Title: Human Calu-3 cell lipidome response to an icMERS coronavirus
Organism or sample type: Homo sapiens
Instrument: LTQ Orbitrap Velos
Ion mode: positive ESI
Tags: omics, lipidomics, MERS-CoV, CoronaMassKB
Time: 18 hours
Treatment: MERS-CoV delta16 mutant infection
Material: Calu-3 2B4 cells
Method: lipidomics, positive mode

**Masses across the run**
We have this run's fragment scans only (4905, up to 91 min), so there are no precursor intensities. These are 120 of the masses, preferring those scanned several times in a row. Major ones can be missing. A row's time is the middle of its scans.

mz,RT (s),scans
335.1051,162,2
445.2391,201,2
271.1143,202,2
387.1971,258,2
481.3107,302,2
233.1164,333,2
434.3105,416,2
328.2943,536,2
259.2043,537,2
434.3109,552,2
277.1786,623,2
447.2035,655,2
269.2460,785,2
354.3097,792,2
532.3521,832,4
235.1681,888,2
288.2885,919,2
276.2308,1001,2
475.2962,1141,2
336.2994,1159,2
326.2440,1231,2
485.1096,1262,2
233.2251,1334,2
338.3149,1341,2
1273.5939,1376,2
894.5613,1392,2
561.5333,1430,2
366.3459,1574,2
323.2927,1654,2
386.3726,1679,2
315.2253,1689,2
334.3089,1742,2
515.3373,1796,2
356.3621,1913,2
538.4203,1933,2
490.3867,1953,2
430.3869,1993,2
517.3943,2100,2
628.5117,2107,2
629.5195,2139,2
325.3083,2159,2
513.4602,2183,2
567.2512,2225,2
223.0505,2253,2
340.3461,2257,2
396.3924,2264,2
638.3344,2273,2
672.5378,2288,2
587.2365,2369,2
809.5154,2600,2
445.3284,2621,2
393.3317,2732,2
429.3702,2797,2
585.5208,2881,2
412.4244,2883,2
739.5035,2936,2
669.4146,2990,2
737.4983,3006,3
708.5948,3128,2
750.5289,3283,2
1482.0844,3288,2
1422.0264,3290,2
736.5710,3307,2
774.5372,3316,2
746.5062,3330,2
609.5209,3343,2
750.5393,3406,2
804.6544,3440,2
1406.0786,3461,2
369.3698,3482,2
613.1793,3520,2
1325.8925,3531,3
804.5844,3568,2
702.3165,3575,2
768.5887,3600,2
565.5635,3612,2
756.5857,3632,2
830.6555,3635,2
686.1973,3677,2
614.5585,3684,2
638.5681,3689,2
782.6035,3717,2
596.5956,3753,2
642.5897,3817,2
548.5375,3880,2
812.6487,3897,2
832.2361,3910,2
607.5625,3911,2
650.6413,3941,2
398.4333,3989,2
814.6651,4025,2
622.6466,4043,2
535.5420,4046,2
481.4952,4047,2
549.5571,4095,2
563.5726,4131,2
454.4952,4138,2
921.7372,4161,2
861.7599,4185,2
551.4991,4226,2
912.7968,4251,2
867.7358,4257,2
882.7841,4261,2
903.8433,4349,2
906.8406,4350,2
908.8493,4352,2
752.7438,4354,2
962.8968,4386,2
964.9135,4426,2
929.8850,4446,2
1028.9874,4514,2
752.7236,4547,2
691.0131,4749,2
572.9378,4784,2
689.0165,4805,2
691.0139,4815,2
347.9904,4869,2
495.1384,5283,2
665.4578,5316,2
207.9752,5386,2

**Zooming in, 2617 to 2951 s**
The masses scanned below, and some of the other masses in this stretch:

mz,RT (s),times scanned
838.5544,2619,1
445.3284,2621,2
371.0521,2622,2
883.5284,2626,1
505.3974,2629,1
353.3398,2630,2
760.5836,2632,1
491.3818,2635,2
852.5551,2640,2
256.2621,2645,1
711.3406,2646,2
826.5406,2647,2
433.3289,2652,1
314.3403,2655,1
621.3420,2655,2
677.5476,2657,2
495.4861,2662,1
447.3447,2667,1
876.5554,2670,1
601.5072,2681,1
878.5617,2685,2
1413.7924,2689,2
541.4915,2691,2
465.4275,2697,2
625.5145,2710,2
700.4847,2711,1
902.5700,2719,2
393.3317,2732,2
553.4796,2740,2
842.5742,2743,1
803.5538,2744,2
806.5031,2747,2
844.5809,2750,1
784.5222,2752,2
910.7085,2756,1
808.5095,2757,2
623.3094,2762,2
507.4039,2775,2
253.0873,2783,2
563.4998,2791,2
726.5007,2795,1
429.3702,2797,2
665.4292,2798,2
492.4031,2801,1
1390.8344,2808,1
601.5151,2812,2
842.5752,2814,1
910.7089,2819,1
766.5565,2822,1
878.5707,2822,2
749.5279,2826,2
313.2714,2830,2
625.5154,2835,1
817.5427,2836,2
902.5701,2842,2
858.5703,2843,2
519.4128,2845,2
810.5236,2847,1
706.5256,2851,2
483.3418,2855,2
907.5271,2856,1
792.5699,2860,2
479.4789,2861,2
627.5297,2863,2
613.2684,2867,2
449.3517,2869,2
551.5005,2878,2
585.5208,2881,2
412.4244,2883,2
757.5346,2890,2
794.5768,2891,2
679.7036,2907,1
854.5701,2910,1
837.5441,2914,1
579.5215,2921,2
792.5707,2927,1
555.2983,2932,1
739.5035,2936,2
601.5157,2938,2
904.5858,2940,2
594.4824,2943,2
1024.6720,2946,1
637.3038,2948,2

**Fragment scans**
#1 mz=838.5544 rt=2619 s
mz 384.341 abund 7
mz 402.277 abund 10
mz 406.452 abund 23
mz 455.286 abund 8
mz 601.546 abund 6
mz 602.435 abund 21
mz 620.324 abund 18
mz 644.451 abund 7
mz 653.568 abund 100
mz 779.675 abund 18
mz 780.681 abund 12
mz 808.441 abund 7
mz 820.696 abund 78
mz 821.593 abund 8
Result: Ion formula probably C46H81NO10P+.
Assigned peaks: 602.435 C36H61NO4P+ | 653.568 C40H77O6+

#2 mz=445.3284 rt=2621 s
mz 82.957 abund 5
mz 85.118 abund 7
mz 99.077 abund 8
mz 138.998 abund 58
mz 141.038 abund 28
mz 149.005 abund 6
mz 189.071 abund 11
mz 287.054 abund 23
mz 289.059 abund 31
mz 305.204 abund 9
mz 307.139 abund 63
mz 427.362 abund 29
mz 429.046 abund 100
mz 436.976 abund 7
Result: Ion formula probably C28H45O4+. This scan alone may not settle the call. Much of the strong signal is not assigned to this ion.

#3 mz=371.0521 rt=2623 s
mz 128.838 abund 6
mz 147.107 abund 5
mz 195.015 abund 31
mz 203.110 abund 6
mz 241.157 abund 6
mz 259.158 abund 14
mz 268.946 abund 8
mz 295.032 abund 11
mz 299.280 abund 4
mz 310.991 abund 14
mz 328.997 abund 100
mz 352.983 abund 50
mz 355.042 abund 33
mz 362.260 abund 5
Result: Reads as metal adduct ion. This scan alone may not settle the call.

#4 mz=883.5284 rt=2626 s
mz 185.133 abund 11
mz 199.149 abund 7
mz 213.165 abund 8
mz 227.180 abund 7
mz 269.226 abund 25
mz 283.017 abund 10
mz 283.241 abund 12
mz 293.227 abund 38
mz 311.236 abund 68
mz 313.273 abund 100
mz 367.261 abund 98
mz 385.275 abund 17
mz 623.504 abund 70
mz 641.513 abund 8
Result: [M+H]+ of PI 38:6, C47H79O13P.
Assigned peaks: 185.133 C14H17+ | 199.149 C15H19+ | 213.165 C16H21+ | 227.180 C17H23+ | 269.226 C20H29+ | 283.241 C21H31+ | 293.227 C22H29+ | 311.236 C22H31O+ | 313.273 C19H37O3+ | 623.504 C41H67O4+

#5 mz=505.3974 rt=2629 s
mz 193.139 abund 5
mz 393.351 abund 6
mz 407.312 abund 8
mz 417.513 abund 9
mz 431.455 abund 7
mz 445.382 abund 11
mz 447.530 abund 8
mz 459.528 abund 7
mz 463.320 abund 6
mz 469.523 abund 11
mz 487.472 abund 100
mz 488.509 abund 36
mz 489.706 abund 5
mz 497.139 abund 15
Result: Ion formula probably C30H53N2O4+. This scan alone may not settle the call.

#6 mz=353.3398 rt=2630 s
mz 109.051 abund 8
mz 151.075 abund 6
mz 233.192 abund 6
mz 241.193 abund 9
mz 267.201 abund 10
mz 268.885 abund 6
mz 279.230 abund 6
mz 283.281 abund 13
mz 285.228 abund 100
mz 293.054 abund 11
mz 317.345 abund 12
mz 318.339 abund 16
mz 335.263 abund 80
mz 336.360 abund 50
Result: The ion is C23H45O2+. This scan alone may not settle the call. Much of the strong signal is not assigned to this ion.

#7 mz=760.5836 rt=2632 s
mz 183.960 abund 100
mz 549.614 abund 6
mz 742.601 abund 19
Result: The ion is C42H83NO8P+. This scan alone may not settle the call. Much of the strong signal is not assigned to this ion.

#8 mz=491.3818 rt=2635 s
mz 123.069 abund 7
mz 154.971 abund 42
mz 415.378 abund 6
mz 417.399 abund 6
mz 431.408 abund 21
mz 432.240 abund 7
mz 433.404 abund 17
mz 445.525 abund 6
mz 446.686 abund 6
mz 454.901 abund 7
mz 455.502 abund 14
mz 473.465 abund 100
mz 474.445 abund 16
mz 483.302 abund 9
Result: Ion formula probably C29H51N2O4+. This scan alone may not settle the call.

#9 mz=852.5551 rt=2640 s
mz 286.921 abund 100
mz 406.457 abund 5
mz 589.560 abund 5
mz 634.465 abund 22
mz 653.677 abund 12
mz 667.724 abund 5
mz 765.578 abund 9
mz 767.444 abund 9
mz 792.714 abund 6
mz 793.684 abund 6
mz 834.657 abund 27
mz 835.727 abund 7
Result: Ion formula probably C43H83NO13P+. Much of the strong signal is not assigned to this ion.

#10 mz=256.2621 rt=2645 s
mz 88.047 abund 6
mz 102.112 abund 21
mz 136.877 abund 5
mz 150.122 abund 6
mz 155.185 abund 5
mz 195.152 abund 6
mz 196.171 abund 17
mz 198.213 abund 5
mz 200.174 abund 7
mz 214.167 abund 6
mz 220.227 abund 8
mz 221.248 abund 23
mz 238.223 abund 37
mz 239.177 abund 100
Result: Ion formula probably C16H34NO+. Much of the strong signal is not assigned to this ion.

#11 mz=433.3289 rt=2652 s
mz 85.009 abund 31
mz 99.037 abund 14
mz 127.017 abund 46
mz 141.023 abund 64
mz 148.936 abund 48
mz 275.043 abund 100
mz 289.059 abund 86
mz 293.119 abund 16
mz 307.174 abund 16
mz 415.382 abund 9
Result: Ion formula probably C27H45O4+. This scan alone may not settle the call. Much of the strong signal is not assigned to this ion.

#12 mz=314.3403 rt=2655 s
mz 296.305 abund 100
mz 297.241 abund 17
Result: Ion formula probably C20H44NO+. This scan alone may not settle the call.

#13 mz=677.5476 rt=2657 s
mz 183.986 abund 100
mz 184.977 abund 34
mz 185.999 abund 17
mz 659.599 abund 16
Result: Reads as inorganic or metal-containing ion. This scan alone may not settle the call.

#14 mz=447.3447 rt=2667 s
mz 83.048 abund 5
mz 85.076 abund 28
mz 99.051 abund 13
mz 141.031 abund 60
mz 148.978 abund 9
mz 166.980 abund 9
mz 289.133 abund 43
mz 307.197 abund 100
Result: Ion formula probably C28H47O4+. This scan alone may not settle the call. Much of the strong signal is not assigned to this ion.

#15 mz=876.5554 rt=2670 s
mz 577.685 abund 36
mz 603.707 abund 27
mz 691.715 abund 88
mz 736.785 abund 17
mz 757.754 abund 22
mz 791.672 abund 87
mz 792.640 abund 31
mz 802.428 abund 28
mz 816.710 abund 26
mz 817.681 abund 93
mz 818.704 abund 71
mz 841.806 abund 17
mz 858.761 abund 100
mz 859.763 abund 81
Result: Ion formula probably C45H83NO13P+. Much of the strong signal is not assigned to this ion.

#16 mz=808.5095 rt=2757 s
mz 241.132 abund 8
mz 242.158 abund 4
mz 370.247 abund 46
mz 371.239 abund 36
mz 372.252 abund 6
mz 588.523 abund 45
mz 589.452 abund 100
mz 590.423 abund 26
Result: Ion formula probably C48H69N3NaO6+. The selected precursor is its M+2 isotope peak.

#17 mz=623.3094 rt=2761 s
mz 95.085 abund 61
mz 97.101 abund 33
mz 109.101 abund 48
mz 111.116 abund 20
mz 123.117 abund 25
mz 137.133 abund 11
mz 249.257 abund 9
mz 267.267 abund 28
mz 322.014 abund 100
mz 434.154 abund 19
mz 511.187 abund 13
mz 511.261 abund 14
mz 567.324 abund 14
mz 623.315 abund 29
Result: Small ions: 137.133 C10H17+, 123.117 C9H15+, 111.116 C8H15+, 109.101 C8H13+, 97.101 C7H13+, 95.085 C7H11+.

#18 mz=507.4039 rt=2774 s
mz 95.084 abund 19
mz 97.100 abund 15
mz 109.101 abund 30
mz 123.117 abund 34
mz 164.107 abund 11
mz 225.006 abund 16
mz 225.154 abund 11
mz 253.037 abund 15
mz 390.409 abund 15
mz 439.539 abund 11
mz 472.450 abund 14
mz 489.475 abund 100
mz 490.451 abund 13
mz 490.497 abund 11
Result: Small ions: 164.107 C10H14NO+, 123.117 C9H15+, 109.101 C8H13+, 97.100 C7H13+.

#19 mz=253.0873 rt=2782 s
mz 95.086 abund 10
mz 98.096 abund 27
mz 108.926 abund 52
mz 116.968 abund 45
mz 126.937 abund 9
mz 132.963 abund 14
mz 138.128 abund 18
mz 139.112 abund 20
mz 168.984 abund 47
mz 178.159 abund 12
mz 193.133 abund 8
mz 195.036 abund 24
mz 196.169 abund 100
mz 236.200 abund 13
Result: No confident match or formula.

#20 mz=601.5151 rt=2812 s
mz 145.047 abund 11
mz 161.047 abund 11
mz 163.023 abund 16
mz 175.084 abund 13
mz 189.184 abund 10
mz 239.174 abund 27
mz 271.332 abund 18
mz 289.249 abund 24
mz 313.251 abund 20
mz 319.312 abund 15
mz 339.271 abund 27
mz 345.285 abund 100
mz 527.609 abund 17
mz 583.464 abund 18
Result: The ion is C39H69O4+. This scan alone may not settle the call. Much of the strong signal is not assigned to this ion.

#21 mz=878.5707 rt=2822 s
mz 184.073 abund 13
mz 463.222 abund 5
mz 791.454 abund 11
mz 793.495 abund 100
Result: Ion formula probably C45H85NO13P+. This ion alone may not settle the call.

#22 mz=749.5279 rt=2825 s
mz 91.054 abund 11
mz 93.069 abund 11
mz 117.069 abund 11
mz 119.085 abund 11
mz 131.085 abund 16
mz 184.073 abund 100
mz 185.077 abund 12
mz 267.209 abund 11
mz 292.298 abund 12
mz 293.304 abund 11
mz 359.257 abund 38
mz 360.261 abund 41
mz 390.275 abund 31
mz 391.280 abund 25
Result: Small ions: 131.085 C10H11+, 119.085 C9H11+, 117.069 C9H9+, 93.069 C7H9+, 91.054 C7H7+.

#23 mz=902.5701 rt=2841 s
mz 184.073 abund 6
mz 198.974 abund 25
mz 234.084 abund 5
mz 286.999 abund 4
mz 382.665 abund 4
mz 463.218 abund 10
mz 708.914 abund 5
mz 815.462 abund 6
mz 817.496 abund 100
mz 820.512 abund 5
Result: Ion formula probably C47H85NO13P+. This scan alone may not settle the call.

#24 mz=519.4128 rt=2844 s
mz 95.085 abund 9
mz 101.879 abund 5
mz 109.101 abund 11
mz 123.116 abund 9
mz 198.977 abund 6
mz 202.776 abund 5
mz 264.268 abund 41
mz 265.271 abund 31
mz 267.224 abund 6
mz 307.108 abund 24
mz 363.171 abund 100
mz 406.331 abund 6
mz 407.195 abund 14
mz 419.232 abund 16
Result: Ion formula probably C31H55N2O4+. This scan alone may not settle the call. Much of the strong signal is not assigned to this ion.

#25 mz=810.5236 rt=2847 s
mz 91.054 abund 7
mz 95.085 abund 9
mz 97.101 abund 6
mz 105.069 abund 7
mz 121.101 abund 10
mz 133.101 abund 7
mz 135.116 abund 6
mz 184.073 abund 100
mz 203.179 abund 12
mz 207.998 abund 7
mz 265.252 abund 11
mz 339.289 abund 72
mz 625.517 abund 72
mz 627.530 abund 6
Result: Ion C44H77NO10P+, likely [M+H]+ of C44H76NO10P; structure open. Likely class: Glycerophospholipids.
Assigned peaks: 91.054 C7H7+ | 95.085 C7H11+ | 97.101 C7H13+ | 105.069 C8H9+ | 121.101 C9H13+ | 133.101 C10H13+ | 135.116 C10H15+ | 184.073 C5H15NO4P+ | 203.179 C15H23+ | 265.252 C18H33O+ | 339.289 C21H39O3+

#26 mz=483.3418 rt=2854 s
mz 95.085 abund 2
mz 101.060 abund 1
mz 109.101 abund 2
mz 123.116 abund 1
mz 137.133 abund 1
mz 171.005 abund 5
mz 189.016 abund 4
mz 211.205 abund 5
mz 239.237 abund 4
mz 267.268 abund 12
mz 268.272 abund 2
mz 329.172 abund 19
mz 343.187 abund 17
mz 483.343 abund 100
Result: Ion C29H48NaO4+, likely [M+Na]+ of C29H48O4; structure open. Likely class: Benzene and substituted derivatives.
Structure candidates for C29H48O4 [M+Na]+, most likely first: 1-O-decyl 2-O-undecyl benzene-1,2-dicarboxylate, CCCCCCCCCCCOC(=O)c1ccccc1C(=O)OCCCCCCCCCC: 0.27 | 1-O-decyl 2-O-(9-methyldecyl) benzene-1,2-dicarboxylate, CCCCCCCCCCOC(=O)c1ccccc1C(=O)OCCCCCCCCC(C)C: 0.10 | CC(C)CCCCCCCCOC(=O)c1ccccc1C(=O)OCCCCCCCC(C)C: 0.07 | 2-O-(8-methylnonyl) 1-O-undecyl benzene-1,2-dicarboxylate, CCCCCCCCCCCOC(=O)c1ccccc1C(=O)OCCCCCCCC(C)C: 0.05 | not listed: 0.51
Assigned peaks: 95.085 C7H11+ | 101.060 C5H9O2+ | 109.101 C8H13+ | 123.116 C9H15+ | 137.133 C10H17+ | 189.016 C8H6NaO4+ | 211.205 C14H27O+ | 239.237 C16H31O+ | 267.268 C18H35O+ | 329.172 C18H26NaO4+ | 343.187 C19H28NaO4+ | 483.343 C29H48NaO4+ (precursor)

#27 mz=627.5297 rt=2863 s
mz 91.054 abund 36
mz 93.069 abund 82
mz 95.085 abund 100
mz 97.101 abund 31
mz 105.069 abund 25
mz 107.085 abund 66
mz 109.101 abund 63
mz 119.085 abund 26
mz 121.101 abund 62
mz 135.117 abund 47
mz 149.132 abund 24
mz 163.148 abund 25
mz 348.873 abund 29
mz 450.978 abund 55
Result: Small ions: 163.148 C12H19+, 149.132 C11H17+, 135.117 C10H15+, 121.101 C9H13+, 119.085 C9H11+, 109.101 C8H13+, 107.085 C8H11+, 105.069 C8H9+, 97.101 C7H13+, 95.085 C7H11+, 93.069 C7H9+, 91.054 C7H7+. Commonly read as 91.054 (benzyl or tropylium), though other structures fit. Candidate ion formulas, none certain: C41H71O4+, score 0.47.

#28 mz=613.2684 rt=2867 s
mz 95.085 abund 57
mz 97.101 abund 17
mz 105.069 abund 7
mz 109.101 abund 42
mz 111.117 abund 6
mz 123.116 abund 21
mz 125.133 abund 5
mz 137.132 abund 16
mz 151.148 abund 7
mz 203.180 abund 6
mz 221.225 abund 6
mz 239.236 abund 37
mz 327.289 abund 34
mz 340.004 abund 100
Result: Small ions: 151.148 C11H19+, 137.132 C10H17+, 123.116 C9H15+, 111.117 C8H15+, 109.101 C8H13+, 105.069 C8H9+, 97.101 C7H13+, 95.085 C7H11+. Candidate ion formulas, none certain: C27H41N4O12+, score 0.09.

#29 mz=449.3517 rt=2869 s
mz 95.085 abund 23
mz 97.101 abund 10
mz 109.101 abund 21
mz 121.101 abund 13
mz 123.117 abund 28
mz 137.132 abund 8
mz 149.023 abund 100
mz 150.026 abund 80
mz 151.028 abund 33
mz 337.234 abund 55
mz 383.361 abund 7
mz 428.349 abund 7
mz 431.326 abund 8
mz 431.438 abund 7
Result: Ion formula probably C28H47O4+. The selected precursor is its M+2 isotope peak.

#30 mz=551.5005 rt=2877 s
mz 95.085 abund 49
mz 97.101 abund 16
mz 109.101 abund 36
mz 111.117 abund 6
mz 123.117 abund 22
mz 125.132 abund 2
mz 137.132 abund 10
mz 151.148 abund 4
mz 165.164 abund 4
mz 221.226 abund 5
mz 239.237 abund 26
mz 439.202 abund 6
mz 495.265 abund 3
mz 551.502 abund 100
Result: The ion is C35H67O4+. Likely class: Glycerolipids.
Assigned peaks: 95.085 C7H11+ | 97.101 C7H13+ | 109.101 C8H13+ | 111.117 C8H15+ | 123.117 C9H15+ | 125.132 C9H17+ | 137.132 C10H17+ | 151.148 C11H19+ | 165.164 C12H21+ | 221.226 C16H29+ | 239.237 C16H31O+ | 551.502 C35H67O4+ (precursor)

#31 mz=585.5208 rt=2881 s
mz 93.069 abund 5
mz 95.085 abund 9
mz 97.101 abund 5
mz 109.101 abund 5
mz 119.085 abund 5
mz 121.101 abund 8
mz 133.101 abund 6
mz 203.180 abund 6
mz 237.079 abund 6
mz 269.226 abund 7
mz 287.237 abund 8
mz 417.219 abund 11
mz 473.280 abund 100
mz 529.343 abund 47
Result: Ion formula probably C39H69O3+. This scan alone may not settle the call. Much of the strong signal is not assigned to this ion.

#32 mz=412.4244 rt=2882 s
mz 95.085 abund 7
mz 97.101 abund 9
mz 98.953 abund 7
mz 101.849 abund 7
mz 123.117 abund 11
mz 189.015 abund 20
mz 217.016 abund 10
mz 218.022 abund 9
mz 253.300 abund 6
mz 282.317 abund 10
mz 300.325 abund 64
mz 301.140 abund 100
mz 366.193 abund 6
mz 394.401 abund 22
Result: Small ions: 123.117 C9H15+, 97.101 C7H13+, 95.085 C7H11+.

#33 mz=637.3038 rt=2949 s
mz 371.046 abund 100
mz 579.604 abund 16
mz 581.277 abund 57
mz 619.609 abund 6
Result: Candidate ion formulas, none certain: C29H49O15+, score 0.71. The first would be C29H48O15 as [M+H]+. If C29H49O15+: assigned product ions: 581.277 C26H45O14+, 371.046 C11H15O14+.

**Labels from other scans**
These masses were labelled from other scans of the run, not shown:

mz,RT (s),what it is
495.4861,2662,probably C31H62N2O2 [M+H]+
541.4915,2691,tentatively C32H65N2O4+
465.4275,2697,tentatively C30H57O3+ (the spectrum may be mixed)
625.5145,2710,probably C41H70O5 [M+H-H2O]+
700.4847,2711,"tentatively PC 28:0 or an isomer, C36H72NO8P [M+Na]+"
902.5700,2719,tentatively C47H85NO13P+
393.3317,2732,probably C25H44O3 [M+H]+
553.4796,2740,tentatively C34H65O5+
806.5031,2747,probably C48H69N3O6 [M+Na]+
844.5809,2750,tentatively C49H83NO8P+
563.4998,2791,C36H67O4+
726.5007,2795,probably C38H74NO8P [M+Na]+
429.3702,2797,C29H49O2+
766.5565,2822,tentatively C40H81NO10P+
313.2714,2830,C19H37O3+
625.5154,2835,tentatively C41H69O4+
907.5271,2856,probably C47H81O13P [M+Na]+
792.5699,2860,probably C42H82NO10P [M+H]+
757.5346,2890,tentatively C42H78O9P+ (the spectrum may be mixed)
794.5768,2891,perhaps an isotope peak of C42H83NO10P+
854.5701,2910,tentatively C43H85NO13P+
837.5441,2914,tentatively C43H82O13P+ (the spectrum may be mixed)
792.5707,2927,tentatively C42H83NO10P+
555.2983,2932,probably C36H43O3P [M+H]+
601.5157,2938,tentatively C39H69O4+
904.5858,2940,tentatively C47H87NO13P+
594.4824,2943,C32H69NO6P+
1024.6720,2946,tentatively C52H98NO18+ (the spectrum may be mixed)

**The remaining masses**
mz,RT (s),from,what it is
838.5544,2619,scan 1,tentatively C46H81NO10P+
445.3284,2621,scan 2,tentatively C28H45O4+ (the spectrum may be mixed)
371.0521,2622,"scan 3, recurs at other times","probably a metal adduct ion (perhaps background, or a peak's tail)"
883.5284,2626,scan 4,"PI 38:6, C47H79O13P [M+H]+"
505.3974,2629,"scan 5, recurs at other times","tentatively C30H53N2O4+ (perhaps background, or a peak's tail)"
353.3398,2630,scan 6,probably C23H45O2+ (the spectrum may be mixed)
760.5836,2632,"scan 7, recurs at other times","probably C42H83NO8P+ (the spectrum may be mixed) (perhaps background, or a peak's tail)"
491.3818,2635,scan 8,tentatively C29H51N2O4+
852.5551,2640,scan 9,tentatively C43H83NO13P+ (the spectrum may be mixed)
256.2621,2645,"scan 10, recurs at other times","tentatively C16H34NO+ (the spectrum may be mixed) (perhaps background, or a peak's tail)"
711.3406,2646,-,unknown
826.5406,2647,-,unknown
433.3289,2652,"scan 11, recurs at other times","tentatively C27H45O4+ (the spectrum may be mixed) (perhaps background, or a peak's tail)"
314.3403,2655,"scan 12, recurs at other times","tentatively C20H44NO+ (perhaps background, or a peak's tail)"
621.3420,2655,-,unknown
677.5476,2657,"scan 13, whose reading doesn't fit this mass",unknown
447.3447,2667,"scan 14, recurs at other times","tentatively C28H47O4+ (the spectrum may be mixed) (perhaps background, or a peak's tail)"
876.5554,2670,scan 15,tentatively C45H83NO13P+ (the spectrum may be mixed)
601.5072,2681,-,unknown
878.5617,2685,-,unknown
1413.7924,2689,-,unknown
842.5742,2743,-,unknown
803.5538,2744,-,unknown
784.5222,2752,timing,probably [M+H]+ of the molecule that gives 806.5031 (C48H69N3O6)
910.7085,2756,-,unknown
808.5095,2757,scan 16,perhaps an isotope peak of C48H69N3NaO6+
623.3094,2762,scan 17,unknown
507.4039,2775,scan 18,unknown
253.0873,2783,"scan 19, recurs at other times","unknown (perhaps background, or a peak's tail)"
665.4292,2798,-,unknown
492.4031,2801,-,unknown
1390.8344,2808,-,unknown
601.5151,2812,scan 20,probably C39H69O4+ (the spectrum may be mixed)
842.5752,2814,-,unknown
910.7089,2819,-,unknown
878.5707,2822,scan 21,tentatively C45H85NO13P+
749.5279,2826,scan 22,unknown
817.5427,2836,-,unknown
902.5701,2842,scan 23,tentatively C47H85NO13P+
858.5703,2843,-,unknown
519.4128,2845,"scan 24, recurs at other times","tentatively C31H55N2O4+ (the spectrum may be mixed) (perhaps background, or a peak's tail)"
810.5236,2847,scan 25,probably C44H76NO10P [M+H]+
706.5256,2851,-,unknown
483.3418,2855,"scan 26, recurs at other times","probably C29H48O4 [M+Na]+ (perhaps background, or a peak's tail)"
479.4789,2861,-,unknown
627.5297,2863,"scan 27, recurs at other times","unknown (perhaps background, or a peak's tail)"
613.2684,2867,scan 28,unknown
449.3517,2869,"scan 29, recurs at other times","perhaps an isotope peak of C28H47O4+ (perhaps background, or a peak's tail)"
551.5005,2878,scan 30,C35H67O4+
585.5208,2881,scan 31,tentatively C39H69O3+ (the spectrum may be mixed)
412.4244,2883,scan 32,unknown
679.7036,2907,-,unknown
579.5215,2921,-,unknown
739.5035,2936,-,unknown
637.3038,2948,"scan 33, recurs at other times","unknown (perhaps background, or a peak's tail)"

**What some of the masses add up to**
- At 2747 s, 2 masses probably come from one molecule, C48H69N3O6: 806.5031 [M+Na]+ and 784.5222 [M+H]+.